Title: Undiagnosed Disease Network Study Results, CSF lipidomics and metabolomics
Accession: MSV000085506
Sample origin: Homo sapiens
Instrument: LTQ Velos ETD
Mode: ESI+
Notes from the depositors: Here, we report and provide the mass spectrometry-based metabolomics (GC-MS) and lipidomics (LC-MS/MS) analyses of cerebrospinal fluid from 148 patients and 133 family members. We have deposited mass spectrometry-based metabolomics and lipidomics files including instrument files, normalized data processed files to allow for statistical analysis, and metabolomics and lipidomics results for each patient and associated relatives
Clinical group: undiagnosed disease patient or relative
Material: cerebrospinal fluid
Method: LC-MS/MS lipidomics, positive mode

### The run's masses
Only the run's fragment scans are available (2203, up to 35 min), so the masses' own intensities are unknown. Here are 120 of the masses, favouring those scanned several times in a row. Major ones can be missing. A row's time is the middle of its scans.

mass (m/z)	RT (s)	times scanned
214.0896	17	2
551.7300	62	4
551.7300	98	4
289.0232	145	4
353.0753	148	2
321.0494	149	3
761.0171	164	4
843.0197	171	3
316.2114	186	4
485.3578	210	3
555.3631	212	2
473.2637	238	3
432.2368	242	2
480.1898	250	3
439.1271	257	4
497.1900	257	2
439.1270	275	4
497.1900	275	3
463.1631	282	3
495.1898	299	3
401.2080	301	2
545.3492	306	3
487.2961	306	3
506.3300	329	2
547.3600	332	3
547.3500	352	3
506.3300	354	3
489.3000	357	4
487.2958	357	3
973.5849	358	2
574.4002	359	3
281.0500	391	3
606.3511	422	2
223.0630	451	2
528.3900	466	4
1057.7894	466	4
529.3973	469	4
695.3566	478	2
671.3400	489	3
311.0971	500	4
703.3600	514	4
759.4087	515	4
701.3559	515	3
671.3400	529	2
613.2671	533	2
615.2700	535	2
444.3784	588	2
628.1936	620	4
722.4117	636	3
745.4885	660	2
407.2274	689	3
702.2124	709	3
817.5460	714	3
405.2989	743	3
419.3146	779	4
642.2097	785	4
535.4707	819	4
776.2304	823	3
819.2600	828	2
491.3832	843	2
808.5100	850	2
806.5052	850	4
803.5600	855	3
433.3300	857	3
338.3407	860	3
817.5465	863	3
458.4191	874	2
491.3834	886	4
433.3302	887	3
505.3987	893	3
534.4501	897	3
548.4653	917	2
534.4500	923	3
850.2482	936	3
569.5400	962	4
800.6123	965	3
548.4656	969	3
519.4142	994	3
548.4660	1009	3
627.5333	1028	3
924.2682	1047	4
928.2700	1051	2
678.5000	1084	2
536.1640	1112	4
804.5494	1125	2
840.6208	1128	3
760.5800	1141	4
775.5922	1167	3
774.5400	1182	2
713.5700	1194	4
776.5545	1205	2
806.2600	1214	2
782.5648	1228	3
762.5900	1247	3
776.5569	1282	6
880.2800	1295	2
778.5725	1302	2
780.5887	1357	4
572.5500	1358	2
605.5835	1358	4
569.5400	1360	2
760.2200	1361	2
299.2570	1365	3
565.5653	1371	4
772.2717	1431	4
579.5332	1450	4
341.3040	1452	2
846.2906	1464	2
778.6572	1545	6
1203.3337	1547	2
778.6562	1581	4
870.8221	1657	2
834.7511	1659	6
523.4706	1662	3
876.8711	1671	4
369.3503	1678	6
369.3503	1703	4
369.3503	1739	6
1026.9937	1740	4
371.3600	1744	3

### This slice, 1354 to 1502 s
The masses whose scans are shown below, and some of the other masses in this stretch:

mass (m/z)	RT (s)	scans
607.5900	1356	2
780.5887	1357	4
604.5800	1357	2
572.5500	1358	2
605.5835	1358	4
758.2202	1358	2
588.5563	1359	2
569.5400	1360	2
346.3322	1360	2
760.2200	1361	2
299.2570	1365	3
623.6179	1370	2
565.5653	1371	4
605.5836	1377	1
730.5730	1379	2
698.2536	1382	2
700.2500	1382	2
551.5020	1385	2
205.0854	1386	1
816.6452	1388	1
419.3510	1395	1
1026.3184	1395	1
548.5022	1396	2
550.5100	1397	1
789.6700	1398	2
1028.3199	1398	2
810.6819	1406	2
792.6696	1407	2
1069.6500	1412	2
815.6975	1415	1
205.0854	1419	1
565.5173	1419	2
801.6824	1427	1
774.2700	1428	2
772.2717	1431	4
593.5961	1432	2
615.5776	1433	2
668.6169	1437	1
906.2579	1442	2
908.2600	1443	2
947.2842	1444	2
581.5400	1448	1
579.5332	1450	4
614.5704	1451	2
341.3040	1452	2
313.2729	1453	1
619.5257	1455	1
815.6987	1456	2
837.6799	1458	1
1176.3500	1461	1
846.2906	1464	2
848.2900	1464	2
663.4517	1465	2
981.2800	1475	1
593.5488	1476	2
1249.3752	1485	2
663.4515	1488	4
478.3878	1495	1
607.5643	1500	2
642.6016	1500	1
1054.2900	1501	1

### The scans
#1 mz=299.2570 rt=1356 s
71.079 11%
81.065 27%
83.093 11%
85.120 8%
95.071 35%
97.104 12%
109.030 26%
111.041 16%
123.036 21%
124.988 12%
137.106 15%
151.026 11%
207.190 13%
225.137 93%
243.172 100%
Composition C18H35O3+; not identified further. A better scan would help confirm this. Some main peaks are unassigned, so the spectrum may be mixed.

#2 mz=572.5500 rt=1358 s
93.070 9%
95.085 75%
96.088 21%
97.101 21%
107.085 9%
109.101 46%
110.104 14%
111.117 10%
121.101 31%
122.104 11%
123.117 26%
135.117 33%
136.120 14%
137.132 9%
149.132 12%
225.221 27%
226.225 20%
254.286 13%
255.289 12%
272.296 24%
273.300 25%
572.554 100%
Fragments with one fitting formula: 149.132 C11H17+, 137.132 C10H17+, 135.117 C10H15+, 123.117 C9H15+, 121.101 C9H13+, 111.117 C8H15+, 109.101 C8H13+, 107.085 C8H11+, 97.101 C7H13+, 95.085 C7H11+, 93.070 C7H9+.

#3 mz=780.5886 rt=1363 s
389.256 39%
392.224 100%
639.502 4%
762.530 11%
Composition C45H83NO7P+; not identified further. Likely class: Glycerophospholipids. A better scan would help confirm this.
Peaks: 389.256 = C23H35NO4+•

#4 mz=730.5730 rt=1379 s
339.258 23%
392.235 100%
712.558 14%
Composition C41H81NO7P+; not identified further. Likely class: Glycerophospholipids. A better scan would help confirm this.
Peaks: 392.235 = C22H35NO3P+

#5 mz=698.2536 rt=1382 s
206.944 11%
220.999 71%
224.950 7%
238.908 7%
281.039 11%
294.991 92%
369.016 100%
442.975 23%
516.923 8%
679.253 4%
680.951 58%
Likely siloxane background ion. A better scan would help confirm this.

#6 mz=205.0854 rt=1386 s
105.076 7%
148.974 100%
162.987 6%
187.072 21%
Tentative composition C12H13O3+. A better scan would help confirm this. Some main peaks are unassigned, so the spectrum may be mixed.

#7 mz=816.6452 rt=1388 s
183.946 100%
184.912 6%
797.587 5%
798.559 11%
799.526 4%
Tentative composition C46H91NO8P+. Some main peaks are unassigned, so the spectrum may be mixed.

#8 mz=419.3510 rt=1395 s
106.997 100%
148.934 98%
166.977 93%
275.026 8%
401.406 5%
Tentative composition C27H47O3+. A better scan would help confirm this. Some main peaks are unassigned, so the spectrum may be mixed.

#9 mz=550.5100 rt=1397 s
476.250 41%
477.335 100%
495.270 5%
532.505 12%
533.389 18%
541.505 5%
Tentative composition C35H66NO3+. What was isolated is the M+2 isotope of that ion.

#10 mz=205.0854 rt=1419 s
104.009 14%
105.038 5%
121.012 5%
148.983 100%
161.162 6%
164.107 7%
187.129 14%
Tentative composition C12H13O3+. A better scan would help confirm this. Some main peaks are unassigned, so the spectrum may be mixed.

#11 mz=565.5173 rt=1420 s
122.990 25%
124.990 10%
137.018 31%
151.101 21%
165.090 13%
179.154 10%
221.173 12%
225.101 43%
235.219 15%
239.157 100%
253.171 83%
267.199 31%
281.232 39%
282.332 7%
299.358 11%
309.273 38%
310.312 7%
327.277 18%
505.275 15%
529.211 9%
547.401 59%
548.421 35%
Tentative composition C36H69O4+.

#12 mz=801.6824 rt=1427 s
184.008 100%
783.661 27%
Tentative composition C46H94N2O6P+.

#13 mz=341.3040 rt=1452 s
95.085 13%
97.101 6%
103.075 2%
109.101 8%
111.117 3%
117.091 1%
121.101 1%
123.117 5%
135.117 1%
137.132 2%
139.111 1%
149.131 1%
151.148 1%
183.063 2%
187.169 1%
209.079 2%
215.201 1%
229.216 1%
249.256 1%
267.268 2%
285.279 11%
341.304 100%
Likely the lipid MG 18:0 (C21H42O4, [M+H-H2O]+).
Peaks: 95.085 = C7H11+ | 97.101 = C7H13+ | 103.075 = C5H11O2+ | 109.101 = C8H13+ | 111.117 = C8H15+ | 117.091 = C6H13O2+ | 121.101 = C9H13+ | 123.117 = C9H15+ | 135.117 = C10H15+ | 137.132 = C10H17+ | 139.111 = C9H15O+ | 151.148 = C11H19+ | 187.169 = C11H23O2+ | 215.201 = C13H27O2+ | 229.216 = C14H29O2+ | 267.268 = C18H35O+ | 285.279 = C18H37O2+ | 341.304 = precursor

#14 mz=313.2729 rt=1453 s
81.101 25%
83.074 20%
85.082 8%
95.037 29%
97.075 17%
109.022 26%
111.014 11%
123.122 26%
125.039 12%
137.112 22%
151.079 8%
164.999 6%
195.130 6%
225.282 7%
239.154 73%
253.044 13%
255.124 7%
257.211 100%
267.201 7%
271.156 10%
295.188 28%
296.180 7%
Tentative composition C19H37O3+. Some main peaks are unassigned, so the spectrum may be mixed.

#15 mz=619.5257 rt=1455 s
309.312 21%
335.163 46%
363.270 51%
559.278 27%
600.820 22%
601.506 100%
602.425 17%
Tentative composition C37H72NaO5+. Another ion of the same compound would help confirm this.

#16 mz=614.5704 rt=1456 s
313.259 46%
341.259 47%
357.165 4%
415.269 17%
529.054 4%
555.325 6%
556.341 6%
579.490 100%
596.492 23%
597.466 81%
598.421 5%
Tentative composition C37H76NO5+. A better scan would help confirm this.

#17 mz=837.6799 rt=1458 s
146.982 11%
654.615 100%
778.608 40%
Likely the lipid SM 42:1;O2 (C47H95N2O6P, [M+Na]+).
Peaks: 146.982 = C2H5NaO4P+ | 778.608 = C44H86NNaO6P+

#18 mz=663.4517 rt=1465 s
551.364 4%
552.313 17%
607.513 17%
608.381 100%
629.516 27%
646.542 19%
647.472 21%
Composition C42H64O4P+; not identified further. A better scan would help confirm this. Some main peaks are unassigned, so the spectrum may be mixed.

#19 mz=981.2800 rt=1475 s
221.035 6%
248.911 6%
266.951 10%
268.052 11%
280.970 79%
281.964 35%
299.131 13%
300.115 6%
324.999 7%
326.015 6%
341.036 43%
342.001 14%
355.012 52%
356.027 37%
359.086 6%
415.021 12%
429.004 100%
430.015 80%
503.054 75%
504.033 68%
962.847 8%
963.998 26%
Likely siloxane background ion. A better scan would help confirm this.

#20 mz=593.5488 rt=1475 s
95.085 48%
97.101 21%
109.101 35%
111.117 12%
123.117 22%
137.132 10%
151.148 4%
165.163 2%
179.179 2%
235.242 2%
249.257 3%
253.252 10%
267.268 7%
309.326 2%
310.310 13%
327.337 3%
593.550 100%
Tentative composition C38H73O4+.
Peaks: 95.085 = C7H11+ | 97.101 = C7H13+ | 109.101 = C8H13+ | 111.117 = C8H15+ | 123.117 = C9H15+ | 137.132 = C10H17+ | 151.148 = C11H19+ | 165.163 = C12H21+ | 179.179 = C13H23+ | 235.242 = C17H31+ | 249.257 = C18H33+ | 253.252 = C17H33O+ | 267.268 = C18H35O+ | 593.550 = precursor

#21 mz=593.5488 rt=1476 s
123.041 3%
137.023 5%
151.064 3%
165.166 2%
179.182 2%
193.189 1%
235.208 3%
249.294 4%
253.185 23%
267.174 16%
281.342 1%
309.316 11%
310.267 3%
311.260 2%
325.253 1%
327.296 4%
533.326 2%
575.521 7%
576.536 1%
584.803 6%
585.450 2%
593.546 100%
Tentative composition C38H73O4+.

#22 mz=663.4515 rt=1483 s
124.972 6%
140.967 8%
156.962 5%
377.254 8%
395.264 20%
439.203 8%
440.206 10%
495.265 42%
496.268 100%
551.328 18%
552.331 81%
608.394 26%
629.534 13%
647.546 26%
Tentatively Tris(2,4-di-tert-butylphenyl)phosphate, CC(C)(C)c1ccc(OP(=O)(Oc2ccc(C(C)(C)C)cc2C(C)(C)C)Oc2ccc(C(C)(C)C)cc2C(C)(C)C)c(C(C)(C)C)c1 (C42H63O4P, [M+H]+). Some main peaks are unassigned, so the spectrum may be mixed.

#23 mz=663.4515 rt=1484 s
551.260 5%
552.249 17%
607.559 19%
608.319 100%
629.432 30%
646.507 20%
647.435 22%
Composition C42H64O4P+; not identified further. A better scan would help confirm this. Some main peaks are unassigned, so the spectrum may be mixed.

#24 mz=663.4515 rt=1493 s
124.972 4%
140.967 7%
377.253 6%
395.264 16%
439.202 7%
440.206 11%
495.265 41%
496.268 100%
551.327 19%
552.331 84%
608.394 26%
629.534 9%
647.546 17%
Tentatively Tris(2,4-di-tert-butylphenyl)phosphate, CC(C)(C)c1ccc(OP(=O)(Oc2ccc(C(C)(C)C)cc2C(C)(C)C)Oc2ccc(C(C)(C)C)cc2C(C)(C)C)c(C(C)(C)C)c1 (C42H63O4P, [M+H]+).

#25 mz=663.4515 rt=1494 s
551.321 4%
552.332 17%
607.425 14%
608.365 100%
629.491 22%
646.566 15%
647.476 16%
Composition C42H64O4P+; not identified further. A better scan would help confirm this. Some main peaks are unassigned, so the spectrum may be mixed.

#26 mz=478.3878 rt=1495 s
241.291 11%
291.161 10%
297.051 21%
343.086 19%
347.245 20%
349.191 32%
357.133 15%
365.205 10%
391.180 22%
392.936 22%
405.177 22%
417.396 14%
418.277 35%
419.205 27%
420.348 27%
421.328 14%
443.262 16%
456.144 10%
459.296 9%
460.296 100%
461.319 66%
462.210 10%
Tentative composition C29H52NO4+. Some main peaks are unassigned, so the spectrum may be mixed.

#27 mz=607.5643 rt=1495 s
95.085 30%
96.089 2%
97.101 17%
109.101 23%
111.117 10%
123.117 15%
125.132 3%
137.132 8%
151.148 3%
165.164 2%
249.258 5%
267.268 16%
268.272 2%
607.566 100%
Composition C39H75O4+; not identified further. Likely class: Glycerolipids.
Peaks: 95.085 = C7H11+ | 97.101 = C7H13+ | 109.101 = C8H13+ | 111.117 = C8H15+ | 123.117 = C9H15+ | 125.132 = C9H17+ | 137.132 = C10H17+ | 151.148 = C11H19+ | 165.164 = C12H21+ | 249.258 = C18H33+ | 267.268 = C18H35O+ | 607.566 = precursor

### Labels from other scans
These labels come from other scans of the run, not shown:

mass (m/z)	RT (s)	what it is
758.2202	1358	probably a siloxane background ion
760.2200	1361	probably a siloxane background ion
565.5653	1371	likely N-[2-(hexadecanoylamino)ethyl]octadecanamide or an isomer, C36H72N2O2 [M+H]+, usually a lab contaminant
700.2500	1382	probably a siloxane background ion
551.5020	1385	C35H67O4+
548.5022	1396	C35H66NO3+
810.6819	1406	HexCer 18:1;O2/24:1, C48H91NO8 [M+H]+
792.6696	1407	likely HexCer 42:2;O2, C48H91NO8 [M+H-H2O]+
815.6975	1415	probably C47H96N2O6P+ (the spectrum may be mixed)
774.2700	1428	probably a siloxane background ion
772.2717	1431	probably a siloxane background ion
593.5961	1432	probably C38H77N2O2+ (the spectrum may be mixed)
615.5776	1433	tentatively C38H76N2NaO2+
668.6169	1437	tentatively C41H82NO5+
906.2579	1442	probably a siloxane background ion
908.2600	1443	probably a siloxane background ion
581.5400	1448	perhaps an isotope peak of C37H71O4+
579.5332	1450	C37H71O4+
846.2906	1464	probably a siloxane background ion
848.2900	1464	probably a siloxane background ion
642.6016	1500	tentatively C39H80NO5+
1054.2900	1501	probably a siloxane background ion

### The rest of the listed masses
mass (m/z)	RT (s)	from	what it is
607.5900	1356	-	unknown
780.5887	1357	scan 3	probably C45H83NO7P+
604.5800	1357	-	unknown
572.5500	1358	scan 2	unknown
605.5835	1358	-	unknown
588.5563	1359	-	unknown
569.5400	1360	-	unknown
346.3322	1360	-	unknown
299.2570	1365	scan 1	probably C18H35O3+ (the spectrum may be mixed)
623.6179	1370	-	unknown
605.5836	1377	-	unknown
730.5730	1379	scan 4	probably C41H81NO7P+
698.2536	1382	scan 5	probably a siloxane background ion
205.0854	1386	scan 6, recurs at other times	tentatively C12H13O3+ (the spectrum may be mixed) (perhaps background, or a peak's tail)
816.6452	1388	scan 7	tentatively C46H91NO8P+ (the spectrum may be mixed)
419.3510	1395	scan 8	tentatively C27H47O3+ (the spectrum may be mixed)
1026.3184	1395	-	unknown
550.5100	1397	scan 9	perhaps an isotope peak of C35H66NO3+
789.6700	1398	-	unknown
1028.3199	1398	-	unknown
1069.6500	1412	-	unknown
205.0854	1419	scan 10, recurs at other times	tentatively C12H13O3+ (the spectrum may be mixed) (perhaps background, or a peak's tail)
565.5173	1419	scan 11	tentatively C36H69O4+
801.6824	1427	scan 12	tentatively C46H94N2O6P+
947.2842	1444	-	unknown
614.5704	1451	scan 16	tentatively C37H76NO5+
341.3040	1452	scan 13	likely MG 18:0, C21H42O4 [M+H-H2O]+
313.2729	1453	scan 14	tentatively C19H37O3+ (the spectrum may be mixed)
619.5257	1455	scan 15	tentatively C37H72NaO5+
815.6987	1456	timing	probably [M+H]+ of the molecule that gives 837.6799 (likely SM 42:1;O2)
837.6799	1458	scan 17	likely SM 42:1;O2, C47H95N2O6P [M+Na]+
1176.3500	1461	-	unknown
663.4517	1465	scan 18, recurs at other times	probably C42H64O4P+ (the spectrum may be mixed) (perhaps background, or a peak's tail)
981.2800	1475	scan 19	probably a siloxane background ion
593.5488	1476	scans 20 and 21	tentatively C38H73O4+
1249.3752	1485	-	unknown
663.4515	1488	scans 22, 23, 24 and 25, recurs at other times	tentatively Tris(2,4-di-tert-butylphenyl)phosphate, C42H63O4P [M+H]+ (the spectrum may be mixed), usually a lab contaminant (perhaps background, or a peak's tail)
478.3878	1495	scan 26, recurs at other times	tentatively C29H52NO4+ (the spectrum may be mixed) (perhaps background, or a peak's tail)
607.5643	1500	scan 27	C39H75O4+

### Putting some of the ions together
- At 1458 s, 2 masses probably come from one molecule, likely SM 42:1;O2 (C47H95N2O6P): 837.6799 [M+Na]+ and 815.6987 [M+H]+.